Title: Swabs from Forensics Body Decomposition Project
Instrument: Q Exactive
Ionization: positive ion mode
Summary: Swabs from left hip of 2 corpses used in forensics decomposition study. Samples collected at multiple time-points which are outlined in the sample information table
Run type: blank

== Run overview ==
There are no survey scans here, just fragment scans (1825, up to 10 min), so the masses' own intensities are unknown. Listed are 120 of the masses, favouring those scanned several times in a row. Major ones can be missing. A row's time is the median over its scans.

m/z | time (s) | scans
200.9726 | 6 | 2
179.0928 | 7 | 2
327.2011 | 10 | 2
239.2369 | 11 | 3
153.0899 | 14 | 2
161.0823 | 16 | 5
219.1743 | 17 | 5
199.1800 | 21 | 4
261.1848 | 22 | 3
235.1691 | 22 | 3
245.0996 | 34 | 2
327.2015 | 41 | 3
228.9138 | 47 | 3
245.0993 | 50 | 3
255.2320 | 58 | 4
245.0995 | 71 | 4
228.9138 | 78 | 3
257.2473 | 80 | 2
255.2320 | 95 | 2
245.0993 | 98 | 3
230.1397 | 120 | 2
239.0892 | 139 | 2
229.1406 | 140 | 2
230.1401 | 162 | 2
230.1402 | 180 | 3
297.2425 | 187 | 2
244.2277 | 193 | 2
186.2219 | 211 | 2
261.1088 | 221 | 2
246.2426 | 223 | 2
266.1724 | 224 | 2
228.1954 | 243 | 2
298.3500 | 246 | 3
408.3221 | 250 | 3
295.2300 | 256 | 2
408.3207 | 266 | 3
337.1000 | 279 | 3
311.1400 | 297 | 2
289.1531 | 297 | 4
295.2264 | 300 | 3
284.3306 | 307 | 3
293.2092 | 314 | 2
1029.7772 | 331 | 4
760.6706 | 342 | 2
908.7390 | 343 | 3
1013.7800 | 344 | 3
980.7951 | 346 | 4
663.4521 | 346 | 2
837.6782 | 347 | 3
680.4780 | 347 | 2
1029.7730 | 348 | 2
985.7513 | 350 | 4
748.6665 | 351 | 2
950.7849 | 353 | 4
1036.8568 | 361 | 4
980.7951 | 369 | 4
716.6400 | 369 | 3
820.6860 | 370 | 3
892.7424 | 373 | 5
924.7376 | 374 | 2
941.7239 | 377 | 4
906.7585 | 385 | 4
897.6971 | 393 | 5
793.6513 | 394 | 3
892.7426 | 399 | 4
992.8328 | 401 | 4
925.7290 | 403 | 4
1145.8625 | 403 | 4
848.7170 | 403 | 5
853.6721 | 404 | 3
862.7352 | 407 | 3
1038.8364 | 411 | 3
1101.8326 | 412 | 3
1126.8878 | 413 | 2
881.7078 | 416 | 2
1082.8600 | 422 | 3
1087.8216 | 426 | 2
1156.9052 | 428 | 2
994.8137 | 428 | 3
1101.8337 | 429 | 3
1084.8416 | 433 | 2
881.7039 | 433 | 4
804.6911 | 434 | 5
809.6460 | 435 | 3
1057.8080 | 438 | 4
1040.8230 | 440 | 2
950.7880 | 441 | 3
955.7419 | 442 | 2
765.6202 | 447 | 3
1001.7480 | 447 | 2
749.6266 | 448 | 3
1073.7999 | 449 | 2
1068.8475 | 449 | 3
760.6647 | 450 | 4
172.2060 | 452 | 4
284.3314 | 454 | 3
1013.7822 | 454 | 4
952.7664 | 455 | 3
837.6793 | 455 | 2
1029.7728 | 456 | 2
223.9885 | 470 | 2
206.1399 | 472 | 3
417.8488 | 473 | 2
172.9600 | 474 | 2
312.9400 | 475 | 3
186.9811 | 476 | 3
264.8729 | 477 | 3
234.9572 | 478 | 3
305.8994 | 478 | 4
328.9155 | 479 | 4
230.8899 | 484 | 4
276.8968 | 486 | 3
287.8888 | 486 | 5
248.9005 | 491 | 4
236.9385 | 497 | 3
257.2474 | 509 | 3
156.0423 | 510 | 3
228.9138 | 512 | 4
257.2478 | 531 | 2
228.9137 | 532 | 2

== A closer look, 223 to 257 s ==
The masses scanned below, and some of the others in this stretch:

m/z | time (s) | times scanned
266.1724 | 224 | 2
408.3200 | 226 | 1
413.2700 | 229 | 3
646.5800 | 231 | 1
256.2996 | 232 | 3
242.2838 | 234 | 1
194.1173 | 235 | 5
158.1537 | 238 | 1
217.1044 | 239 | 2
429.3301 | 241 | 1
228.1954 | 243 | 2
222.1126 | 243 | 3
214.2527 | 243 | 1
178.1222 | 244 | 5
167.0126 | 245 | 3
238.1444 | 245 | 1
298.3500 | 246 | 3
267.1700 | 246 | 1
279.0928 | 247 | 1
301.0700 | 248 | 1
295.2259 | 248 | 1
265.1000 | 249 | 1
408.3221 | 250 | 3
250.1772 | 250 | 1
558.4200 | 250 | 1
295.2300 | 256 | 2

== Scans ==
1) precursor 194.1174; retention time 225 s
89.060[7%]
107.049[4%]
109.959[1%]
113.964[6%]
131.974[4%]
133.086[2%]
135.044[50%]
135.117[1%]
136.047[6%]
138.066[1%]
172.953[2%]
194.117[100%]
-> Composition C11H16NO2+; not identified further.
Fragment ions:
  m/z 107.049 C7H7O+ (loss of C4H9NO)
  m/z 135.044 C8H7O2+ (loss of C3H9N)
  m/z 194.117 precursor

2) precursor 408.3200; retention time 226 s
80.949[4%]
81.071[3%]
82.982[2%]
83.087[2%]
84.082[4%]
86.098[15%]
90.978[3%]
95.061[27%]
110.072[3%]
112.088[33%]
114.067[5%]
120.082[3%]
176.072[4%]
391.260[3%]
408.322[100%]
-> Ion C23H42N3O3+, likely [M+H]+ of C23H41N3O3; structure open.
Fragment ions:
  m/z 81.071 C6H9+
  m/z 83.087 C6H11+
  m/z 84.082 C5H10N+
  m/z 86.098 C5H12N+
  m/z 95.061 C5H7N2+
  m/z 110.072 C5H8N3+
  m/z 114.067 C4H8N3O+
  m/z 120.082 C8H10N+
  m/z 176.072 C10H10NO2+
  m/z 408.322 precursor
Structure candidates for C23H41N3O3 [M+H]+, most likely first:
  0.07 CCCCCCCCCCCCCCCCC(=O)NC(Cc1ncc[nH]1)C(=O)O
  0.03 2-(heptadecanoylamino)-3-(1H-imidazol-5-yl)propanoic acid, CCCCCCCCCCCCCCCCC(=O)NC(Cc1cnc[nH]1)C(=O)O (in silico)
  0.90 something else

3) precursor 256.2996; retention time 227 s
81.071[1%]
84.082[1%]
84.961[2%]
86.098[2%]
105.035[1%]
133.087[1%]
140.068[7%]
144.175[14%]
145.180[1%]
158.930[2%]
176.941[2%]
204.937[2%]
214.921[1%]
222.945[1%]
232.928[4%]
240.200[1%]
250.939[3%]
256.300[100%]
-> Composition C17H38N+; not identified further. A better scan would help confirm this.

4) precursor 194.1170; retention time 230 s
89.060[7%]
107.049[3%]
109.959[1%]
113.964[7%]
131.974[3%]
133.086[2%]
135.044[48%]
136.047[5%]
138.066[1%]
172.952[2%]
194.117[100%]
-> Composition C11H16NO2+; not identified further.
Fragment ions:
  m/z 107.049 C7H7O+ (loss of C4H9NO)
  m/z 135.044 C8H7O2+ (loss of C3H9N)
  m/z 194.117 precursor

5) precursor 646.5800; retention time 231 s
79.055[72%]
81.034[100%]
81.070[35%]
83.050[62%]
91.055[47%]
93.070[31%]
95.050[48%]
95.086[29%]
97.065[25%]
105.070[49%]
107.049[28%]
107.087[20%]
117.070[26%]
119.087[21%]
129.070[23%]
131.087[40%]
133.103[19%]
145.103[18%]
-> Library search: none. No confident formula. Small ions: 145.103 C11H13+, 129.070 C10H9+, 117.070 C9H9+, 107.087 C8H11+, 105.070 C8H9+, 95.086 C7H11+, 93.070 C7H9+, 91.055 C7H7+, 81.070 C6H9+, 79.055 C6H7+. Commonly read as 91.055 (benzyl or tropylium), though other structures fit.

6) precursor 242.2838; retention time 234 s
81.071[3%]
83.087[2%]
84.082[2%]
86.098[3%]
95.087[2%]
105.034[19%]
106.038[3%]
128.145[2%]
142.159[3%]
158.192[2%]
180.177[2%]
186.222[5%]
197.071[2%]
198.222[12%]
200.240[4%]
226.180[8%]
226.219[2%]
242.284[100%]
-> Composition C16H36N+; not identified further. A better scan would help confirm this.

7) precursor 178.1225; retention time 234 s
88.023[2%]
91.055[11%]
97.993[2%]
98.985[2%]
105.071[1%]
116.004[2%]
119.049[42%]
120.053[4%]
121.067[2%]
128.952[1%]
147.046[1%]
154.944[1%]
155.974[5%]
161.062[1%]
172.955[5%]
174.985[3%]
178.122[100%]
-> Composition C11H16NO+; not identified further.
Fragment ions:
  m/z 91.055 C7H7+ (loss of C4H9NO)
  m/z 119.049 C8H7O+ (loss of C3H9N)
  m/z 178.122 precursor

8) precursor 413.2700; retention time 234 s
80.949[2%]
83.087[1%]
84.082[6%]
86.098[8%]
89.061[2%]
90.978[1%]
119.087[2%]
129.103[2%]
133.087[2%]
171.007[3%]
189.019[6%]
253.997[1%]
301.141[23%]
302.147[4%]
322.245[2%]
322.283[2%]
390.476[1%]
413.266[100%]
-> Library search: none. No confident formula. Small ions: 119.087 C9H11+, 89.061 C4H9O2+, 86.098 C5H12N+, 84.082 C5H10N+, 83.087 C6H11+. Commonly read as 86.098 (leucine or isoleucine immonium), 84.082 (lysine or pipecolate immonium), though other structures fit.

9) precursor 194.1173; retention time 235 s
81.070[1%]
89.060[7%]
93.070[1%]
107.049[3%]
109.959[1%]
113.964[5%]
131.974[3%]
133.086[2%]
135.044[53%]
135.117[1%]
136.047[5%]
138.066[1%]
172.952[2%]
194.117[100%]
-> Composition C11H16NO2+; not identified further.
Fragment ions:
  m/z 107.049 C7H7O+ (loss of C4H9NO)
  m/z 135.044 C8H7O2+ (loss of C3H9N)
  m/z 194.117 precursor

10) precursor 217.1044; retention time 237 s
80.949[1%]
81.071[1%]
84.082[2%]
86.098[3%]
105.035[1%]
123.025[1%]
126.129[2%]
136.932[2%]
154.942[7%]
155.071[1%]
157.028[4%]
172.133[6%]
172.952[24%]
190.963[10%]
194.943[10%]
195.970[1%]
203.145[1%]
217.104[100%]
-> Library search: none. No confident formula. Small ions: 81.071 C6H9+.

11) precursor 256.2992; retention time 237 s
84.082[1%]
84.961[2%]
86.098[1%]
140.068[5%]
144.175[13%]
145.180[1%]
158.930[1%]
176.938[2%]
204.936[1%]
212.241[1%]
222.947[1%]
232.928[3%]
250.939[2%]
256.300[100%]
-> Composition C17H38N+; not identified further. Likely class: Organonitrogen compounds. A better scan would help confirm this.
Fragment ions:
  m/z 86.098 C5H12N+
  m/z 144.175 C9H22N+
  m/z 256.300 precursor

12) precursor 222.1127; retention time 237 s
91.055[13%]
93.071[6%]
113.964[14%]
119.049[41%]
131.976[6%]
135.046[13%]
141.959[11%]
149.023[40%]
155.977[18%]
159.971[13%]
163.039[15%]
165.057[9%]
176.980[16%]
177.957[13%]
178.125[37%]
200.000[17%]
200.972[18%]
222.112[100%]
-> Best ion formula, uncertain: C12H16NO3+.

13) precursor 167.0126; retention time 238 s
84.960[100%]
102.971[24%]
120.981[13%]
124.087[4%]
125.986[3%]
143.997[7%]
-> Reads as inorganic or metal-containing ion.

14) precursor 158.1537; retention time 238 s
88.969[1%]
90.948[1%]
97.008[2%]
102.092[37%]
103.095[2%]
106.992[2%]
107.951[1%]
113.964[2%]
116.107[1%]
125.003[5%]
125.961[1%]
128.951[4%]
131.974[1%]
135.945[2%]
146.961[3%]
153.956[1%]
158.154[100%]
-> Ion C9H20NO+, likely [M+H]+ of C9H19NO; structure open.
Fragment ions:
  m/z 102.092 C5H12NO+ (loss of C4H8)
  m/z 158.154 precursor

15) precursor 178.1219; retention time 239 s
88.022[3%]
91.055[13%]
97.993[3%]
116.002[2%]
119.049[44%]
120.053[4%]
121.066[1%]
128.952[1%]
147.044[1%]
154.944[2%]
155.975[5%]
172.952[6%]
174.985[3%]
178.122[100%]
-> Composition C11H16NO+; not identified further.
Fragment ions:
  m/z 91.055 C7H7+ (loss of C4H9NO)
  m/z 119.049 C8H7O+ (loss of C3H9N)
  m/z 178.122 precursor

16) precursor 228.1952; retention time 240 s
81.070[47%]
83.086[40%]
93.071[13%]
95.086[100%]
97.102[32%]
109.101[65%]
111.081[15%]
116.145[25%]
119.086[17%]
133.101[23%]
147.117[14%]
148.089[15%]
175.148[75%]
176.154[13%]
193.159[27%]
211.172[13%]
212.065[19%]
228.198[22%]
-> Composition C13H26NO2+; not identified further.
Fragment ions:
  m/z 81.070 C6H9+
  m/z 83.086 C6H11+
  m/z 93.071 C7H9+
  m/z 95.086 C7H11+
  m/z 97.102 C7H13+
  m/z 109.101 C8H13+
  m/z 111.081 C7H11O+
  m/z 116.145 C7H18N+
  m/z 119.086 C9H11+
  m/z 133.101 C10H13+
  m/z 147.117 C11H15+
  m/z 175.148 C13H19+ (loss of 2 H2O + NH3)
  m/z 193.159 C13H21O+ (loss of H2O + NH3)
  m/z 228.198 precursor

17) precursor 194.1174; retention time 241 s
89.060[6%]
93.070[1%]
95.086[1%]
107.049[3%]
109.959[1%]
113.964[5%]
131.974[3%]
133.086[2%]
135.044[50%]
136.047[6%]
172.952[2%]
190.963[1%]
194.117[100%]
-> Composition C11H16NO2+; not identified further.
Fragment ions:
  m/z 107.049 C7H7O+ (loss of C4H9NO)
  m/z 135.044 C8H7O2+ (loss of C3H9N)
  m/z 194.117 precursor

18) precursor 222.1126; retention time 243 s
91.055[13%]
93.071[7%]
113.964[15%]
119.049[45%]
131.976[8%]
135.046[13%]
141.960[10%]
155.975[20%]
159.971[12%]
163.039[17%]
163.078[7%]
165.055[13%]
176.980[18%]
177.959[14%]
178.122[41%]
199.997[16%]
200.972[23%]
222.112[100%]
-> Composition C12H16NO3+; not identified further.

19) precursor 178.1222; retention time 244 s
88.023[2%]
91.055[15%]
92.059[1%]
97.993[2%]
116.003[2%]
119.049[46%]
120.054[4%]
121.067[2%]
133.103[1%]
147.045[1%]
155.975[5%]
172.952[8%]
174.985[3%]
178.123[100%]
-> Composition C11H16NO+; not identified further.
Fragment ions:
  m/z 91.055 C7H7+ (loss of C4H9NO)
  m/z 119.049 C8H7O+ (loss of C3H9N)
  m/z 178.123 precursor

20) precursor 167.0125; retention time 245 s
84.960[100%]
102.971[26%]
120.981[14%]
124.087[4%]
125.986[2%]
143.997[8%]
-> Reads as inorganic or metal-containing ion.

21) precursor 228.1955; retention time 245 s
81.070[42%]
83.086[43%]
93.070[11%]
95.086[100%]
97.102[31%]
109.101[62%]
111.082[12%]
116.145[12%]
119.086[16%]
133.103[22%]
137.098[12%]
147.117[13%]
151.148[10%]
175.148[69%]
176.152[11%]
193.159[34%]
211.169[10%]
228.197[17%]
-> Composition C13H26NO2+; not identified further. Likely class: Fatty Acyls.
Fragment ions:
  m/z 81.070 C6H9+
  m/z 83.086 C6H11+
  m/z 93.070 C7H9+
  m/z 95.086 C7H11+
  m/z 97.102 C7H13+
  m/z 109.101 C8H13+
  m/z 111.082 C7H11O+
  m/z 116.145 C7H18N+
  m/z 119.086 C9H11+
  m/z 147.117 C11H15+
  m/z 151.148 C11H19+ (loss of C2H7NO2)
  m/z 175.148 C13H19+ (loss of 2 H2O + NH3)
  m/z 193.159 C13H21O+ (loss of H2O + NH3)
  m/z 211.169 C13H23O2+ (loss of NH3)
  m/z 228.197 precursor

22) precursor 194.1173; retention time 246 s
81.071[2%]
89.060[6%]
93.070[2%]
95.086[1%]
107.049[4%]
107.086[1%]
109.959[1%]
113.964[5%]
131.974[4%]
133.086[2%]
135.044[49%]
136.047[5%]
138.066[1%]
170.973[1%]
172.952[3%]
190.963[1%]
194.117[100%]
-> Composition C11H16NO2+; not identified further.
Fragment ions:
  m/z 93.070 C7H9+
  m/z 107.049 C7H7O+ (loss of C4H9NO)
  m/z 135.044 C8H7O2+ (loss of C3H9N)
  m/z 194.117 precursor

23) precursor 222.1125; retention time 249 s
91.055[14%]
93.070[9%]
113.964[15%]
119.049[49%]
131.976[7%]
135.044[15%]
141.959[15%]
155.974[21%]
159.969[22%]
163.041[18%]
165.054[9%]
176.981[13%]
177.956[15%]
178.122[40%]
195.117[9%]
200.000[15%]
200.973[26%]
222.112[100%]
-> Composition C12H16NO3+; not identified further.

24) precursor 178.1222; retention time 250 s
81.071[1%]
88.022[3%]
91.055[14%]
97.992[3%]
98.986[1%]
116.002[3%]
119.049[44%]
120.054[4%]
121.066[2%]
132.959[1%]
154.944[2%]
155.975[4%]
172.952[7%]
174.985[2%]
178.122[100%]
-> Composition C11H16NO+; not identified further.
Fragment ions:
  m/z 91.055 C7H7+ (loss of C4H9NO)
  m/z 119.049 C8H7O+ (loss of C3H9N)
  m/z 121.066 C8H9O+ (loss of C3H7N)
  m/z 178.122 precursor

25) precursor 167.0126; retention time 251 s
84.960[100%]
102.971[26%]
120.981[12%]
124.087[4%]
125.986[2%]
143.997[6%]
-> Reads as inorganic or metal-containing ion.

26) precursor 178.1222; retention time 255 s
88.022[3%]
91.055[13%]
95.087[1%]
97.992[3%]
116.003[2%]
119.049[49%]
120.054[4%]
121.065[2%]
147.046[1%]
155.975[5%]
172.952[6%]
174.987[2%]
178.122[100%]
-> Composition C11H16NO+; not identified further.
Fragment ions:
  m/z 91.055 C7H7+ (loss of C4H9NO)
  m/z 119.049 C8H7O+ (loss of C3H9N)
  m/z 121.065 C8H9O+ (loss of C3H7N)
  m/z 178.122 precursor

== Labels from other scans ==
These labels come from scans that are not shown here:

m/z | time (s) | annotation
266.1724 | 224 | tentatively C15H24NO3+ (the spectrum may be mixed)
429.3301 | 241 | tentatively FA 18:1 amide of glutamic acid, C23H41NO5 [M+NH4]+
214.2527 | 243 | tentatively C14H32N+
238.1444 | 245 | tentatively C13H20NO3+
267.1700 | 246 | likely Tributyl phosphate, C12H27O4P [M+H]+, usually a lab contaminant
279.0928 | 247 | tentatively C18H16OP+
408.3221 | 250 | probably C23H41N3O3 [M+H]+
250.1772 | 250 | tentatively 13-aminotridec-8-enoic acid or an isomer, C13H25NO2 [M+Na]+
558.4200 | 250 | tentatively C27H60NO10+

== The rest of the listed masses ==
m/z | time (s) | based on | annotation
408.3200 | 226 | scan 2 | probably C23H41N3O3 [M+H]+
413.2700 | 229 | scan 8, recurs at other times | unassigned (perhaps background, or a peak's tail)
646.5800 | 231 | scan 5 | unassigned
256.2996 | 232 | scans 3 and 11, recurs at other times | probably C17H38N+ (perhaps background, or a peak's tail)
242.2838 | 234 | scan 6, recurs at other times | probably C16H36N+ (perhaps background, or a peak's tail)
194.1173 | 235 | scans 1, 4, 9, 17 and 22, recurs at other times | C11H16NO2+ (perhaps background, or a peak's tail)
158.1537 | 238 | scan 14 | probably C9H19NO [M+H]+
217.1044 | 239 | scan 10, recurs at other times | unassigned (perhaps background, or a peak's tail)
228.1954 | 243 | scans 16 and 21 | C13H26NO2+
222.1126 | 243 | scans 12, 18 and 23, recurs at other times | tentatively C12H16NO3+ (perhaps background, or a peak's tail)
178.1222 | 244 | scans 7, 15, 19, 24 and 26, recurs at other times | C11H16NO+ (perhaps background, or a peak's tail)
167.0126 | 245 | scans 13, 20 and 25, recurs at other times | probably an inorganic or metal-containing ion (perhaps background, or a peak's tail)
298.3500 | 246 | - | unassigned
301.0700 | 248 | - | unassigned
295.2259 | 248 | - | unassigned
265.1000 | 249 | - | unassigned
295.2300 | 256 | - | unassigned